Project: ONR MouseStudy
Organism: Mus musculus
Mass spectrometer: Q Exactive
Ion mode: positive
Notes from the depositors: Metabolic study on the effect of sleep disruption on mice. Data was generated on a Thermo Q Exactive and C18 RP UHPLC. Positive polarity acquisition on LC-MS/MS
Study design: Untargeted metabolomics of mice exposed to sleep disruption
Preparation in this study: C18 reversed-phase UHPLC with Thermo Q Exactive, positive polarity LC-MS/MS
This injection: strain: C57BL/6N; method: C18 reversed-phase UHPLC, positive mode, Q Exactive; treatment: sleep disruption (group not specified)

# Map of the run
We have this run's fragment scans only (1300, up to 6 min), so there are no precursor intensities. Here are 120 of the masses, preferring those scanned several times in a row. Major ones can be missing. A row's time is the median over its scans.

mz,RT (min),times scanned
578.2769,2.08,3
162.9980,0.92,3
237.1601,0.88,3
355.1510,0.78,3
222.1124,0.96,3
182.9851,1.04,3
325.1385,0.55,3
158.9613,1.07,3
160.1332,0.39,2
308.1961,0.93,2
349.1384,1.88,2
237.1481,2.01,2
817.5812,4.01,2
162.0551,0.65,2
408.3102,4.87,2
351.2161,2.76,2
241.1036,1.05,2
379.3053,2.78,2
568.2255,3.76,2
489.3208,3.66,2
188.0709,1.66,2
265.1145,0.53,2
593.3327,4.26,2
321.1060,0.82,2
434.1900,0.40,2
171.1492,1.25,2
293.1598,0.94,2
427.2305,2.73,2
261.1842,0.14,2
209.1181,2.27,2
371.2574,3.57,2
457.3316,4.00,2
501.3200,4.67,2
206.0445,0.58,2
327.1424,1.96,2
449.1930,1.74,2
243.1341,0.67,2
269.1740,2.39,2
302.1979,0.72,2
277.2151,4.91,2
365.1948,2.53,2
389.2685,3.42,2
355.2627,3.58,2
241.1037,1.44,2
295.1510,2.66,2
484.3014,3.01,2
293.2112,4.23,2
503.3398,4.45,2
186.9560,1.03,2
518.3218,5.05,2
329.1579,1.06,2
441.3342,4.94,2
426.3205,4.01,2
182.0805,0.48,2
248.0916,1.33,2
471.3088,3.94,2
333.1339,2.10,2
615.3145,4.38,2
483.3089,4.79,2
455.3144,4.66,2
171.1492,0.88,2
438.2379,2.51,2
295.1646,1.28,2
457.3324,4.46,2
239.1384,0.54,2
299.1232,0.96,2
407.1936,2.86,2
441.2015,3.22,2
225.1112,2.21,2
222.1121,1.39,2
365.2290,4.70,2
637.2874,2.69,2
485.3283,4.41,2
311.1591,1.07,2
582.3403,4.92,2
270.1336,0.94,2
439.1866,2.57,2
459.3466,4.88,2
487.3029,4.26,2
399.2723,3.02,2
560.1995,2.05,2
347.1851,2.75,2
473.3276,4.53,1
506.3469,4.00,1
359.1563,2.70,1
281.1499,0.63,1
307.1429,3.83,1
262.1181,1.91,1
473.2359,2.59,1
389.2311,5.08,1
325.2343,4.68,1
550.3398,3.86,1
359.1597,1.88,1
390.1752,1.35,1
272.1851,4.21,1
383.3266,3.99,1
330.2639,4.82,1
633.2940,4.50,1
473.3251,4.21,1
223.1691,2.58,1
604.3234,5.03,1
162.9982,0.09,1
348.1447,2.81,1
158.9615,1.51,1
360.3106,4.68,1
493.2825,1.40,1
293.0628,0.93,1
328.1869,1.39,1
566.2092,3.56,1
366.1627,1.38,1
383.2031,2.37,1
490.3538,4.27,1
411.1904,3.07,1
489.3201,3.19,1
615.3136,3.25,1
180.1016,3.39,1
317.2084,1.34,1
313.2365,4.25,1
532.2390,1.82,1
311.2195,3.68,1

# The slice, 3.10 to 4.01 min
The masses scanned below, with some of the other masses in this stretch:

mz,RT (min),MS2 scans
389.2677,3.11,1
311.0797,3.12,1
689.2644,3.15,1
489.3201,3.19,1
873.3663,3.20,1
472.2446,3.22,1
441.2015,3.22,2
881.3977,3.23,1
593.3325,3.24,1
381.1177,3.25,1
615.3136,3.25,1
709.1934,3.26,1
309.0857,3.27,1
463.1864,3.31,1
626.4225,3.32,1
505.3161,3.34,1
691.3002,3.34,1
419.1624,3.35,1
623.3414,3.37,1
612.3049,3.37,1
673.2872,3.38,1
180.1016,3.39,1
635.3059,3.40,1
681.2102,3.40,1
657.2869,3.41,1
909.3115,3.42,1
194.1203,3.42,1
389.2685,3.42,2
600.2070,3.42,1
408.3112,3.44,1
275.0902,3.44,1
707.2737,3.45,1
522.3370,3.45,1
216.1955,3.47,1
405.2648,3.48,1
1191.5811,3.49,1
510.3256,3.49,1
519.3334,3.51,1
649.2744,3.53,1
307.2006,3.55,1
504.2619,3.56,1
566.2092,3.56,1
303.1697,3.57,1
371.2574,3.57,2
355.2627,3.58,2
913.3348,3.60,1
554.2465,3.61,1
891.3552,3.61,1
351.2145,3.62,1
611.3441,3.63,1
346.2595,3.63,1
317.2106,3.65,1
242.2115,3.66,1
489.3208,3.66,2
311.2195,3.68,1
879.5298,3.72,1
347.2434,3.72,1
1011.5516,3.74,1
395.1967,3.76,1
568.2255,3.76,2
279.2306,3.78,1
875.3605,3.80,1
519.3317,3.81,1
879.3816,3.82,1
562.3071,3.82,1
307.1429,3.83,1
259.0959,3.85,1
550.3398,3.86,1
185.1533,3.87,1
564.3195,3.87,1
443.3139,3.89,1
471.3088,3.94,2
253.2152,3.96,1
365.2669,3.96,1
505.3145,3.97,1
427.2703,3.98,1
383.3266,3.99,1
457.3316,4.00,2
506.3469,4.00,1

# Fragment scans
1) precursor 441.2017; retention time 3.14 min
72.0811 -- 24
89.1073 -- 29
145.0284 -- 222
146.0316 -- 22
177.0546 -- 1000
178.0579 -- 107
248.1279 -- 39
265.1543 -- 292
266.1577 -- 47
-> Putatively Diferuloyl putrescine (C24H28N2O6, [M+H]+): COc1cc(C=CC(=O)NCCCCNC(=O)C=Cc2ccc(O)c(OC)c2)ccc1O.
Peaks: m/z 145.0284 C9H5O2+ | m/z 177.0546 C10H9O3+ feruloyl acylium | m/z 248.1279 C14H18NO3+ | m/z 265.1543 C14H21N2O3+

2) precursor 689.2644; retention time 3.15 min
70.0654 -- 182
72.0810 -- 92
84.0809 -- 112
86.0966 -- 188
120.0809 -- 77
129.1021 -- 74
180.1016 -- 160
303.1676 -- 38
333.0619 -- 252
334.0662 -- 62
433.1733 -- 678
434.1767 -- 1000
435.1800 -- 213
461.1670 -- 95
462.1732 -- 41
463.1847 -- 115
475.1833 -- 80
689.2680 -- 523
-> Tentative composition C35H42N2NaO11+. Another ion of the same compound would help confirm this.
Peaks: m/z 70.0654 C4H8N+ | m/z 72.0810 C4H10N+ | m/z 84.0809 C5H10N+ | m/z 86.0966 C5H12N+ | m/z 120.0809 C8H10N+ | m/z 129.1021 C6H13N2O+ | m/z 180.1016 C10H14NO2+ | m/z 434.1767 C20H29NNaO8+ | m/z 461.1670 C24H26N2NaO6+ | m/z 475.1833 C25H28N2NaO6+ | m/z 689.2680 precursor

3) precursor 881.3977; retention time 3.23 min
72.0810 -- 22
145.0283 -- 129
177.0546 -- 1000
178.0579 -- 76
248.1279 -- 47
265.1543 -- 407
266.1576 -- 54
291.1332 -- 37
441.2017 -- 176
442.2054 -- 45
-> Elutes with scan 1, and together they fit one molecule, C24H28N2O6, as [M+H]+ there and [2M+H]+ here. The ion is then C48H57N4O12+.
Peaks: m/z 145.0283 C9H5O2+ | m/z 177.0546 C10H9O3+ | m/z 248.1279 C14H18NO3+ | m/z 265.1543 C14H21N2O3+ | m/z 441.2017 C24H29N2O6+

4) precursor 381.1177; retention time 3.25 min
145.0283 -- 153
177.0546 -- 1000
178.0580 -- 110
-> Composition C18H21O9+; not identified further. Class: Cinnamic acids and derivatives.
Peaks: m/z 145.0283 C9H5O2+ | m/z 177.0546 C10H9O3+

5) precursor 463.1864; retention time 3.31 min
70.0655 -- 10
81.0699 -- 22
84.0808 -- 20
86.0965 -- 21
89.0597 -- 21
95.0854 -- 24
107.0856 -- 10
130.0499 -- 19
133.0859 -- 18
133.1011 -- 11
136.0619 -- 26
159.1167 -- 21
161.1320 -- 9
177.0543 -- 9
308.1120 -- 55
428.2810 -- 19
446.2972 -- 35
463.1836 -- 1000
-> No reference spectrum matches. No confident formula. Low-mass fragments fit 161.1320 C12H17+, 159.1167 C12H15+, 133.1011 C10H13+, 130.0499 C5H8NO3+, 107.0856 C8H11+, 95.0854 C7H11+, 89.0597 C4H9O2+, 86.0965 C5H12N+, 84.0808 C5H10N+, 81.0699 C6H9+, 70.0655 C4H8N+. Often a marker: 89.0597 (polyethylene glycol unit), 86.0965 (leucine or isoleucine immonium), 84.0808 (lysine or pipecolate immonium); isomers are possible.

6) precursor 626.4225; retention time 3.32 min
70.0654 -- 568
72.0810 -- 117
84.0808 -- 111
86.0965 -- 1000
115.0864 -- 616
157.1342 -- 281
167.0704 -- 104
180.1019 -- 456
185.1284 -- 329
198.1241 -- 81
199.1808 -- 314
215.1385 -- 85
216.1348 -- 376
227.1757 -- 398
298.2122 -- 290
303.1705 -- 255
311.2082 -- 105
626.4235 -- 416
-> C30H56N7O7+; most likely C30H55N7O7 as [M+H]+. No structure assigned. Class: Carboxylic acids and derivatives.
Peaks: m/z 70.0654 C4H8N+ | m/z 72.0810 C4H10N+ | m/z 84.0808 C5H10N+ | m/z 86.0965 C5H12N+ | m/z 115.0864 C5H11N2O+ | m/z 157.1342 C8H17N2O+ | m/z 167.0704 C9H11O3+ | m/z 180.1019 C10H14NO2+ | m/z 185.1284 C9H17N2O2+ | m/z 198.1241 C9H16N3O2+ | m/z 199.1808 C11H23N2O+ | m/z 215.1385 C10H19N2O3+ | m/z 216.1348 C9H18N3O3+ | m/z 227.1757 C12H23N2O2+ | m/z 298.2122 C15H28N3O3+ | m/z 303.1705 C17H23N2O3+ | m/z 311.2082 C15H27N4O3+ | m/z 626.4235 precursor

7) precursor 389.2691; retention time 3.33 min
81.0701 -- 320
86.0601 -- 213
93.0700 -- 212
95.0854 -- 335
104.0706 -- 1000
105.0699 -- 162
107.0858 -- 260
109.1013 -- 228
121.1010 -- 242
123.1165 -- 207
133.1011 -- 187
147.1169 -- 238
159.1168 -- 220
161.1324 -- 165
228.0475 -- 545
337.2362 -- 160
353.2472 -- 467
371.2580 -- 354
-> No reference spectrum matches. No confident formula. Mass differences fit H2O to 371.2580, 2 H2O to 353.2472. Low-mass fragments fit 161.1324 C12H17+, 159.1168 C12H15+, 147.1169 C11H15+, 133.1011 C10H13+, 123.1165 C9H15+, 121.1010 C9H13+, 109.1013 C8H13+, 107.0858 C8H11+, 105.0699 C8H9+, 104.0706 C4H10NO2+, 95.0854 C7H11+, 93.0700 C7H9+, 86.0601 C4H8NO+, 81.0701 C6H9+.

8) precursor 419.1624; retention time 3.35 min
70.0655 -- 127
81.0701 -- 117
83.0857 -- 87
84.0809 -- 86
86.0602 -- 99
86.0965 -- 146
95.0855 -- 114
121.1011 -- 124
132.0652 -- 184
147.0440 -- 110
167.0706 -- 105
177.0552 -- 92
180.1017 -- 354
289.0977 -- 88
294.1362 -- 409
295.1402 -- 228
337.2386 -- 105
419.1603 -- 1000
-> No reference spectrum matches. Formula candidates: C21H27N2O5S+, score 0.33. Low-mass fragments fit 132.0652 C5H10NO3+, 121.1011 C9H13+, 95.0855 C7H11+, 86.0965 C5H12N+, 86.0602 C4H8NO+, 84.0809 C5H10N+, 83.0857 C6H11+, 81.0701 C6H9+, 70.0655 C4H8N+. Often a marker: 86.0965 (leucine or isoleucine immonium), 84.0809 (lysine or pipecolate immonium), 70.0655 (proline immonium); isomers are possible.

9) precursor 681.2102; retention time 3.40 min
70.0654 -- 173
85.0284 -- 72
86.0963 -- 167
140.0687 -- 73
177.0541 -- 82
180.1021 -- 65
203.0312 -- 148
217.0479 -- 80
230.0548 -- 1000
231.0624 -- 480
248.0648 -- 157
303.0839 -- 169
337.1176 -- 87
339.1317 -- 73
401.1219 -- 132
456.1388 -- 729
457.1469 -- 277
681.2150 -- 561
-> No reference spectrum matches. No confident formula. Low-mass fragments fit 86.0963 C5H12N+, 85.0284 C4H5O2+, 70.0654 C4H8N+. Often a marker: 86.0963 (leucine or isoleucine immonium), 70.0654 (proline immonium); isomers are possible.

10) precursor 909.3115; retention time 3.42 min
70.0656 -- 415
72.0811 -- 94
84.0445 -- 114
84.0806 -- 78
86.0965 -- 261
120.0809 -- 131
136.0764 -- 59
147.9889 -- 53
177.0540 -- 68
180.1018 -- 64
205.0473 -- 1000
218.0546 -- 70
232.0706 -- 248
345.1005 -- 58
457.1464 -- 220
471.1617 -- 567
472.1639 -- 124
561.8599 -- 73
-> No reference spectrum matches. No confident formula. Low-mass fragments fit 136.0764 C8H10NO+, 120.0809 C8H10N+, 86.0965 C5H12N+, 84.0806 C5H10N+, 84.0445 C4H6NO+, 72.0811 C4H10N+, 70.0656 C4H8N+. Often a marker: 86.0965 (leucine or isoleucine immonium), 70.0656 (proline immonium); isomers are possible.

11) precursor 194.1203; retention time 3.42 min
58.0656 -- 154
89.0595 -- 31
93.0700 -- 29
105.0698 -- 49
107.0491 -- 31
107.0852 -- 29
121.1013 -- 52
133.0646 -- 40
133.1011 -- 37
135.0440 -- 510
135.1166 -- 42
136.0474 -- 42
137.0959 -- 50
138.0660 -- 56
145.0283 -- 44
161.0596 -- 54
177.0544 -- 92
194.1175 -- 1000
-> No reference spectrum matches. No confident formula. Low-mass fragments fit 89.0595 C4H9O2+, 58.0656 C3H8N+.

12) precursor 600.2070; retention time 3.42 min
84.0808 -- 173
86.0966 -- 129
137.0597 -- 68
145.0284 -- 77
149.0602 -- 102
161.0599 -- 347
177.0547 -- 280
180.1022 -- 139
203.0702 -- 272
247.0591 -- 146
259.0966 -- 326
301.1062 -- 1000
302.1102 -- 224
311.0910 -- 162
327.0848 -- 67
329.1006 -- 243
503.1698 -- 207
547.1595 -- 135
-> C30H34NO12+; most likely C30H30O12 as [M+NH4]+. No structure assigned.
Peaks: m/z 137.0597 C8H9O2+ | m/z 145.0284 C9H5O2+ | m/z 149.0602 C9H9O2+ | m/z 161.0599 C10H9O2+ | m/z 177.0547 C10H9O3+ | m/z 180.1022 C10H14NO2+ | m/z 203.0702 C12H11O3+ | m/z 247.0591 C13H11O5+ | m/z 259.0966 C15H15O4+ | m/z 301.1062 C17H17O5+ | m/z 311.0910 C18H15O5+ | m/z 327.0848 C18H15O6+ | m/z 329.1006 C18H17O6+ | m/z 503.1698 C29H27O8+ | m/z 547.1595 C30H27O10+ (2 H2O + NH3 lost)

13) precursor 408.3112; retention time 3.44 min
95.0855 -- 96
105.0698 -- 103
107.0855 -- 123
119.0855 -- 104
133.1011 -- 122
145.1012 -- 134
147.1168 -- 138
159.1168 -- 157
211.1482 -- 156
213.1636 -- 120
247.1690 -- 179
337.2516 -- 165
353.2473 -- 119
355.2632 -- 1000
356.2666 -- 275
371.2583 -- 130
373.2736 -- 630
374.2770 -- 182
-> [M+NH4]+ of C24H38O4; a weak lead is 7alpha-hydroxy-3-oxo-5beta-cholan-24-oate, CC(CCC(=O)O)C1CCC2C3C(O)CC4CC(=O)CCC4(C)C3CCC12C or something close to it.
Peaks: m/z 95.0855 C7H11+ | m/z 105.0698 C8H9+ | m/z 107.0855 C8H11+ | m/z 119.0855 C9H11+ | m/z 133.1011 C10H13+ | m/z 145.1012 C11H13+ | m/z 147.1168 C11H15+ | m/z 159.1168 C12H15+ | m/z 211.1482 C16H19+ | m/z 213.1636 C16H21+ | m/z 247.1690 C16H23O2+ | m/z 337.2516 C24H33O+ | m/z 355.2632 C24H35O2+ (2 H2O + NH3 lost) | m/z 373.2736 C24H37O3+ (H2O + NH3 lost)

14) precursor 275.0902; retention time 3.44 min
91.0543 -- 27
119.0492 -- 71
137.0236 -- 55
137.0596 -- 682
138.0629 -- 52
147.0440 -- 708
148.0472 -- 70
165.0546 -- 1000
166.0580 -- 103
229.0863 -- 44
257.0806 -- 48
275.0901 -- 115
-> C15H15O5+; most likely C15H14O5 as [M+H]+. No structure assigned. Class: Stilbenes.
Possible structures for C15H14O5 [M+H]+ (probability): 1,2-bis(3,4-dihydroxyphenyl)propan-1-one, CC(C(=O)c1ccc(O)c(O)c1)c1ccc(O)c(O)c1: 18% | something else: 82%
Peaks: m/z 119.0492 C8H7O+ | m/z 137.0236 C7H5O3+ | m/z 137.0596 C8H9O2+ | m/z 147.0440 C9H7O2+ | m/z 165.0546 C9H9O3+ | m/z 229.0863 C14H13O3+ (CH2O2 lost) | m/z 257.0806 C15H13O4+ (H2O lost) | m/z 275.0901 precursor

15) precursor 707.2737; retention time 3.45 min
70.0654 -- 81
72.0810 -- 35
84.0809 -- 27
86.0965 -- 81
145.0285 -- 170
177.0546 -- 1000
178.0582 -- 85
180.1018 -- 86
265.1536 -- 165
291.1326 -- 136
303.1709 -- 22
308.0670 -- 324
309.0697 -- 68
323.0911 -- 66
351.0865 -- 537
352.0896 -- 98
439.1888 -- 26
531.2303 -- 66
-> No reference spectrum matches. No confident formula. Low-mass fragments fit 86.0965 C5H12N+, 70.0654 C4H8N+.

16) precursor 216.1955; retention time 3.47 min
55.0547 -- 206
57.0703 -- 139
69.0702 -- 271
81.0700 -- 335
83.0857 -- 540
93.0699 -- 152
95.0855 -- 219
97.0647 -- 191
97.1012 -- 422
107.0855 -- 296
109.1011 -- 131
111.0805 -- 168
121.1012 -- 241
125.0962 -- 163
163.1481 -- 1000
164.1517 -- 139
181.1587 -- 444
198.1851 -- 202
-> Composition C12H26NO2+; not identified further.
Peaks: m/z 55.0547 C4H7+ | m/z 57.0703 C4H9+ | m/z 69.0702 C5H9+ | m/z 81.0700 C6H9+ | m/z 83.0857 C6H11+ | m/z 93.0699 C7H9+ | m/z 95.0855 C7H11+ | m/z 97.0647 C6H9O+ | m/z 97.1012 C7H13+ | m/z 107.0855 C8H11+ | m/z 109.1011 C8H13+ | m/z 111.0805 C7H11O+ | m/z 121.1012 C9H13+ | m/z 163.1481 C12H19+ (2 H2O + NH3 lost) | m/z 181.1587 C12H21O+ (H2O + NH3 lost) | m/z 198.1851 C12H24NO+ (H2O lost)

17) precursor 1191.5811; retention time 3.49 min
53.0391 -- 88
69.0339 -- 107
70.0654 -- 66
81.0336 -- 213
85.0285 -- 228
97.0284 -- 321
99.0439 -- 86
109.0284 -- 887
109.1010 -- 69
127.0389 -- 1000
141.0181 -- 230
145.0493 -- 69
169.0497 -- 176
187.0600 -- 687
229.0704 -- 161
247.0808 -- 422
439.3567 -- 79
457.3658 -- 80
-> Composition C57H91O26+; not identified further. Class: Organooxygen compounds.
Peaks: m/z 53.0391 C4H5+ | m/z 69.0339 C4H5O+ | m/z 81.0336 C5H5O+ | m/z 85.0285 C4H5O2+ | m/z 97.0284 C5H5O2+ | m/z 99.0439 C5H7O2+ | m/z 109.0284 C6H5O2+ | m/z 109.1010 C8H13+ | m/z 127.0389 C6H7O3+ | m/z 141.0181 C6H5O4+ | m/z 145.0493 C6H9O4+ | m/z 169.0497 C8H9O4+ | m/z 187.0600 C8H11O5+ | m/z 229.0704 C10H13O6+ | m/z 247.0808 C10H15O7+ | m/z 439.3567 C30H47O2+ | m/z 457.3658 C30H49O3+

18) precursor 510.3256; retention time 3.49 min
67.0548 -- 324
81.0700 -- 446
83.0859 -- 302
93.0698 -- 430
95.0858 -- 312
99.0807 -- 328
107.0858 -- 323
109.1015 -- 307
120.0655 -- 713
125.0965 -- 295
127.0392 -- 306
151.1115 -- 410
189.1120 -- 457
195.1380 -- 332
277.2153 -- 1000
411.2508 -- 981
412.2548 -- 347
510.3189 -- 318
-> Composition C24H48NO10+; not identified further.
Peaks: m/z 67.0548 C5H7+ | m/z 81.0700 C6H9+ | m/z 83.0859 C6H11+ | m/z 93.0698 C7H9+ | m/z 95.0858 C7H11+ | m/z 99.0807 C6H11O+ | m/z 107.0858 C8H11+ | m/z 109.1015 C8H13+ | m/z 125.0965 C8H13O+ | m/z 127.0392 C6H7O3+ | m/z 151.1115 C10H15O+ | m/z 189.1120 C9H17O4+ | m/z 195.1380 C12H19O2+ | m/z 277.2153 C18H29O2+

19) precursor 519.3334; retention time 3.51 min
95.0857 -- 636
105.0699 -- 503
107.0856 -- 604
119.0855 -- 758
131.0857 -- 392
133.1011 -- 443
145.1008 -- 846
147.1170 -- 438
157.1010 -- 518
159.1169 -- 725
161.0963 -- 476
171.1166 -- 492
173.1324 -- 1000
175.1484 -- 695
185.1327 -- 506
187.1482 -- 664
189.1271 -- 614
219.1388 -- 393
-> C30H47O7+; most likely C30H46O7 as [M+H]+. No structure assigned.
Peaks: m/z 95.0857 C7H11+ | m/z 105.0699 C8H9+ | m/z 107.0856 C8H11+ | m/z 119.0855 C9H11+ | m/z 131.0857 C10H11+ | m/z 133.1011 C10H13+ | m/z 145.1008 C11H13+ | m/z 147.1170 C11H15+ | m/z 157.1010 C12H13+ | m/z 159.1169 C12H15+ | m/z 161.0963 C11H13O+ | m/z 171.1166 C13H15+ | m/z 173.1324 C13H17+ | m/z 175.1484 C13H19+ | m/z 185.1327 C14H17+ | m/z 187.1482 C14H19+ | m/z 189.1271 C13H17O+ | m/z 219.1388 C14H19O2+

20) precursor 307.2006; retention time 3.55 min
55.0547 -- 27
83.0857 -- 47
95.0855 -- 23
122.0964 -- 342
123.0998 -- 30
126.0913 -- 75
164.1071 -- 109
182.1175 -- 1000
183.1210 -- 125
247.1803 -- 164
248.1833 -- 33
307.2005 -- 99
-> Tentative composition C17H27N2O3+.
Peaks: m/z 83.0857 C6H11+ | m/z 122.0964 C8H12N+ | m/z 126.0913 C7H12NO+ | m/z 164.1071 C10H14NO+ | m/z 182.1175 C10H16NO2+ | m/z 247.1803 C15H23N2O+ (C2H4O2 lost) | m/z 307.2005 precursor

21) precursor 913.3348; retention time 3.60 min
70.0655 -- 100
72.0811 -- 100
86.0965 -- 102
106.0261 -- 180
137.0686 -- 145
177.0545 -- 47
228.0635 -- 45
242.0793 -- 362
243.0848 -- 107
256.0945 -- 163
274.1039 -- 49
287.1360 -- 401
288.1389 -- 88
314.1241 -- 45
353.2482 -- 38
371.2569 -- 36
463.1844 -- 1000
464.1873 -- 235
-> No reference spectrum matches. No confident formula. Low-mass fragments fit 86.0965 C5H12N+, 72.0811 C4H10N+, 70.0655 C4H8N+.

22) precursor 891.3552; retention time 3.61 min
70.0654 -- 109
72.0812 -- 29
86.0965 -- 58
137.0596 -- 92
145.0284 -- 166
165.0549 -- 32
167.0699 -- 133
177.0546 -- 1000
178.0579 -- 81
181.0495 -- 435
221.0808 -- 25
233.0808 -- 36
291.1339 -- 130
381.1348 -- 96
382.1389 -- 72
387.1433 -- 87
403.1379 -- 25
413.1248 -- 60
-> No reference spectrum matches. No confident formula. Low-mass fragments fit 86.0965 C5H12N+, 70.0654 C4H8N+.

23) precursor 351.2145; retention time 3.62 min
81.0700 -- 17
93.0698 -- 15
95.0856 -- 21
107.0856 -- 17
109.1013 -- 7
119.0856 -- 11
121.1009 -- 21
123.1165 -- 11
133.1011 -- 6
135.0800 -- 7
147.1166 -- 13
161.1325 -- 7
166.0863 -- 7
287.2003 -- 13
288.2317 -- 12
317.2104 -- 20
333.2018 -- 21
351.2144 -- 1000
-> C18H32NaO5+; most likely C18H32O5 as [M+Na]+. No structure assigned. Class: Fatty Acyls. Another ion of the same compound would help confirm this.
Peaks: m/z 81.0700 C6H9+ | m/z 93.0698 C7H9+ | m/z 95.0856 C7H11+ | m/z 107.0856 C8H11+ | m/z 109.1013 C8H13+ | m/z 119.0856 C9H11+ | m/z 121.1009 C9H13+ | m/z 123.1165 C9H15+ | m/z 133.1011 C10H13+ | m/z 135.0800 C9H11O+ | m/z 147.1166 C11H15+ | m/z 161.1325 C12H17+ | m/z 333.2018 C18H30NaO4+ (H2O lost) | m/z 351.2144 precursor

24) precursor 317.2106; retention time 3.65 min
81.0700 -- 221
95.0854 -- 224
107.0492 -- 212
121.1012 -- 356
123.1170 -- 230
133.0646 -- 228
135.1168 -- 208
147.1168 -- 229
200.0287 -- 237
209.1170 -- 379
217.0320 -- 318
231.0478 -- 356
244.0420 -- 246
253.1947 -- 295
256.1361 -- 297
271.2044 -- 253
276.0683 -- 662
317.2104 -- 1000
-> C20H29O3+; most likely C20H28O3 as [M+H]+. No structure assigned.
Peaks: m/z 81.0700 C6H9+ | m/z 95.0854 C7H11+ | m/z 107.0492 C7H7O+ | m/z 121.1012 C9H13+ | m/z 123.1170 C9H15+ | m/z 133.0646 C9H9O+ | m/z 135.1168 C10H15+ | m/z 147.1168 C11H15+ | m/z 209.1170 C12H17O3+ | m/z 253.1947 C19H25+ (CH2O2 + H2O lost) | m/z 271.2044 C19H27O+ (CH2O2 lost) | m/z 317.2104 precursor

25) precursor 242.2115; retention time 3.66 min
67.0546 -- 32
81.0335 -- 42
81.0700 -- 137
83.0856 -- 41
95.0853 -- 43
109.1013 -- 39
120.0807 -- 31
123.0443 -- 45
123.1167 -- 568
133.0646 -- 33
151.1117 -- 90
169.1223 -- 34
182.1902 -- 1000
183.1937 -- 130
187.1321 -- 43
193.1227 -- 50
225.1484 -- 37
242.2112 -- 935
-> C14H28NO2+; most likely C14H27NO2 as [M+H]+. No structure assigned.
Peaks: m/z 81.0335 C5H5O+ | m/z 81.0700 C6H9+ | m/z 83.0856 C6H11+ | m/z 95.0853 C7H11+ | m/z 123.1167 C9H15+ | m/z 182.1902 C12H24N+ (C2H4O2 lost) | m/z 242.2112 precursor

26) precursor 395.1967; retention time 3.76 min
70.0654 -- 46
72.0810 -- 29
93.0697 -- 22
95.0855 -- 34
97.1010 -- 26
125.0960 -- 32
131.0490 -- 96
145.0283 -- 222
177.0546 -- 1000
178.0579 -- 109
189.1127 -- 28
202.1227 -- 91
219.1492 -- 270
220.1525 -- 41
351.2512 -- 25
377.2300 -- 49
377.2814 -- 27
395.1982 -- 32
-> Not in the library, but it fragments like Diferuloyl putrescine (COc1cc(C=CC(=O)NCCCCNC(=O)C=Cc2ccc(O)c(OC)c2)ccc1O) offset by -46.0055 = -CH2O2. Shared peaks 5, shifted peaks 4. Formula C23H26N2O4, [M+H]+. The link is tentative.
Peaks: m/z 131.0490 C9H7O+ | m/z 145.0283 C9H5O2+ | m/z 177.0546 C10H9O3+ | m/z 202.1227 C13H16NO+ | m/z 219.1492 C13H19N2O+ | m/z 395.1982 precursor

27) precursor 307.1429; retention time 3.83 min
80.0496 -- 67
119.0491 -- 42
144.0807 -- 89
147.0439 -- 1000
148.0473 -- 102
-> Tentatively O=C(C=Cc1ccc(O)cc1)NCCc1c[nH]c2ccccc12 (C19H18N2O2, [M+H]+). Class: Indoles and derivatives.
Possible structures for C19H18N2O2 [M+H]+ (probability): O=C(C=Cc1ccc(O)cc1)NCCc1c[nH]c2ccccc12: 56% | O=C(C=Cc1ccc(O)cc1)NCCc1cc2ccccc2[nH]1: 3% | something else: 41%
Peaks: m/z 80.0496 C5H6N+ | m/z 119.0491 C8H7O+ | m/z 144.0807 C10H10N+ | m/z 147.0439 C9H7O2+

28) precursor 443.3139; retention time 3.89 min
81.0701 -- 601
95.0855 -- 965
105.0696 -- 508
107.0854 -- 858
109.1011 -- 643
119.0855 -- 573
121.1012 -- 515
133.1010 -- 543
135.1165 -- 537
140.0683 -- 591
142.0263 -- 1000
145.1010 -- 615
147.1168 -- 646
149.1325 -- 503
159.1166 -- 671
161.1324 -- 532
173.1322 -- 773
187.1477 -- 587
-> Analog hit: Asiatic Acid | CC1CCC2(C(=O)O)CCC3(C)C(=CCC4C5(C)CC(O)C(O)C(C)(CO)C5CCC43C)C2C1C | [M+H-H2O]+ | delta -28.0313 | -C2H4. 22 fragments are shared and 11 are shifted. Ion formula C28H43O4+. The scaffold is a hypothesis.
Peaks: m/z 81.0701 C6H9+ | m/z 95.0855 C7H11+ | m/z 105.0696 C8H9+ | m/z 107.0854 C8H11+ | m/z 109.1011 C8H13+ | m/z 119.0855 C9H11+ | m/z 121.1012 C9H13+ | m/z 133.1010 C10H13+ | m/z 135.1165 C10H15+ | m/z 145.1010 C11H13+ | m/z 147.1168 C11H15+ | m/z 149.1325 C11H17+ | m/z 159.1166 C12H15+ | m/z 161.1324 C12H17+ | m/z 173.1322 C13H17+ | m/z 187.1477 C14H19+

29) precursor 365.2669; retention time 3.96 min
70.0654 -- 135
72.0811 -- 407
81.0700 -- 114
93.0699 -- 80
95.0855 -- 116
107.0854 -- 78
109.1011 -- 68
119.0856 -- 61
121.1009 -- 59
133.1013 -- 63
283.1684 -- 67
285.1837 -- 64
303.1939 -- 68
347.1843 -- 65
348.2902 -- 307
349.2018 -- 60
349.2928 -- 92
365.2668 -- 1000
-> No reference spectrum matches. No confident formula. Low-mass fragments fit 133.1013 C10H13+, 121.1009 C9H13+, 119.0856 C9H11+, 109.1011 C8H13+, 107.0854 C8H11+, 95.0855 C7H11+, 93.0699 C7H9+, 81.0700 C6H9+, 72.0811 C4H10N+, 70.0654 C4H8N+. Often a marker: 70.0654 (proline immonium); isomers are possible.

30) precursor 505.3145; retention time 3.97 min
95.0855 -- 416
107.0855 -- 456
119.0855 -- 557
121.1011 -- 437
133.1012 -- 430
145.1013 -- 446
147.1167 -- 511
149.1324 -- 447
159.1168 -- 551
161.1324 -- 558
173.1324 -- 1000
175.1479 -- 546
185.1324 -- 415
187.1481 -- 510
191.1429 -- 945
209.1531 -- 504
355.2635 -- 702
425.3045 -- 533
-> C29H45O7+; most likely C29H44O7 as [M+H]+. No structure assigned.
Peaks: m/z 95.0855 C7H11+ | m/z 107.0855 C8H11+ | m/z 119.0855 C9H11+ | m/z 121.1011 C9H13+ | m/z 133.1012 C10H13+ | m/z 145.1013 C11H13+ | m/z 147.1167 C11H15+ | m/z 149.1324 C11H17+ | m/z 159.1168 C12H15+ | m/z 161.1324 C12H17+ | m/z 173.1324 C13H17+ | m/z 175.1479 C13H19+ | m/z 185.1324 C14H17+ | m/z 187.1481 C14H19+ | m/z 191.1429 C13H19O+ | m/z 209.1531 C13H21O2+ | m/z 355.2635 C24H35O2+ | m/z 425.3045 C28H41O3+ (CH4O4 lost)

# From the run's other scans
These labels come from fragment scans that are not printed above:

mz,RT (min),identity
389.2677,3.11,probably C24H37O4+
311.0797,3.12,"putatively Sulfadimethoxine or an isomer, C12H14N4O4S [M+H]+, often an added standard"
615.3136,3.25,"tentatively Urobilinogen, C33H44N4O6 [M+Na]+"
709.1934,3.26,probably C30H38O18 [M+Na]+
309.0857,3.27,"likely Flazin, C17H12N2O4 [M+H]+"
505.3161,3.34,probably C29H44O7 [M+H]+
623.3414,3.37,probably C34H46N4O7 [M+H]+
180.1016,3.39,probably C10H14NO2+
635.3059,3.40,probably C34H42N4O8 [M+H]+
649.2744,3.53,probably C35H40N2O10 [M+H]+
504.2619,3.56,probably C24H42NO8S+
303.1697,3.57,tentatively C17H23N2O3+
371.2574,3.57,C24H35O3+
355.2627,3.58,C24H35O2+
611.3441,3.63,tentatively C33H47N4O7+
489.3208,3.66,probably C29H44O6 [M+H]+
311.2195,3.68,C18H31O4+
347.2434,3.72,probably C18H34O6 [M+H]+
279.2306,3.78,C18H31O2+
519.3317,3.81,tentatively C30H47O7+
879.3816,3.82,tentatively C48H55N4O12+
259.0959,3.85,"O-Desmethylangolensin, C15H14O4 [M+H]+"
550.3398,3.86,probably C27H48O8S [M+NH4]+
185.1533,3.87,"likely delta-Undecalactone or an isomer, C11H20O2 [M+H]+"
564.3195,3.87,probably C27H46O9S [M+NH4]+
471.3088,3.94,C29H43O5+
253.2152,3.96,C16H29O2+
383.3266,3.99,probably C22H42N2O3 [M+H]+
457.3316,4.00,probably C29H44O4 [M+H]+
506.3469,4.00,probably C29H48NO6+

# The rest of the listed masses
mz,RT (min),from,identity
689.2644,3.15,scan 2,tentatively C35H42N2NaO11+
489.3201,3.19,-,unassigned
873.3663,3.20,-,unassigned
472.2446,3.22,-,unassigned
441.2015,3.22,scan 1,"putatively Diferuloyl putrescine, C24H28N2O6 [M+H]+"
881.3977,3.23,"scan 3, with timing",probably [2M+H]+ of the molecule that gives 441.2015 (putatively Diferuloyl putrescine)
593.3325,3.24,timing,probably [M+H]+ of the molecule that gives 615.3136 (tentatively Urobilinogen)
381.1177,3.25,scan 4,C18H21O9+
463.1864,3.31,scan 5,unassigned
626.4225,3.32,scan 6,probably C30H55N7O7 [M+H]+
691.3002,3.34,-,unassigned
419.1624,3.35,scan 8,unassigned
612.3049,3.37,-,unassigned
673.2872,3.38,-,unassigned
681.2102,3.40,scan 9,unassigned
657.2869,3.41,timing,probably [M+Na]+ of the molecule that gives 635.3059 (C34H42N4O8)
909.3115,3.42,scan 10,unassigned
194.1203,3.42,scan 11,unassigned
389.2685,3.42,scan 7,unassigned
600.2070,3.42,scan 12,probably C30H30O12 [M+NH4]+
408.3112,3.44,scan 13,"tentatively 7alpha-hydroxy-3-oxo-5beta-cholan-24-oate or an isomer, C24H38O4 [M+NH4]+"
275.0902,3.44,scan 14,probably C15H14O5 [M+H]+
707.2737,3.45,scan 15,unassigned
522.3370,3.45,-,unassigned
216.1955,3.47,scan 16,C12H26NO2+
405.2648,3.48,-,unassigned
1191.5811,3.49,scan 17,C57H91O26+
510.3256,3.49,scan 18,C24H48NO10+
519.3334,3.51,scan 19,probably C30H46O7 [M+H]+
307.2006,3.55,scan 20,tentatively C17H27N2O3+
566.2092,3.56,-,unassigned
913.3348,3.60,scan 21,unassigned
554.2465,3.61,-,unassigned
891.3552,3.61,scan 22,unassigned
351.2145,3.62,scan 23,probably C18H32O5 [M+Na]+
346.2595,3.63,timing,probably [M+NH4]+ of the molecule that gives 351.2145 (C18H32O5)
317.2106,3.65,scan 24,probably C20H28O3 [M+H]+
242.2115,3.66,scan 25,probably C14H27NO2 [M+H]+
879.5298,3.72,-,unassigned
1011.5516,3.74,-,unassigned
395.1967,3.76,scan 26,probably C23H26N2O4 [M+H]+
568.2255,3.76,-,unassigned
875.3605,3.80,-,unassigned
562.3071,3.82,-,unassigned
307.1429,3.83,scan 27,"tentatively O=C(C=Cc1ccc(O)cc1)NCCc1c[nH]c2ccccc12, C19H18N2O2 [M+H]+"
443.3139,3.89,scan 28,C28H43O4+
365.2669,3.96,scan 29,unassigned
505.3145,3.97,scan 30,probably C29H44O7 [M+H]+
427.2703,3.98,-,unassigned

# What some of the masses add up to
- At 3.22 min, 2 masses probably come from one molecule, putatively Diferuloyl putrescine (C24H28N2O6): 441.2015 [M+H]+ and 881.3977 [2M+H]+.
- At 3.25 min, 2 masses probably come from one molecule, tentatively Urobilinogen (C33H44N4O6): 615.3136 [M+Na]+ and 593.3325 [M+H]+.
- At 3.40 min, 2 masses probably come from one molecule, C34H42N4O8: 635.3059 [M+H]+ and 657.2869 [M+Na]+.
- At 3.62 min, 2 masses probably come from one molecule, C18H32O5: 351.2145 [M+Na]+ and 346.2595 [M+NH4]+.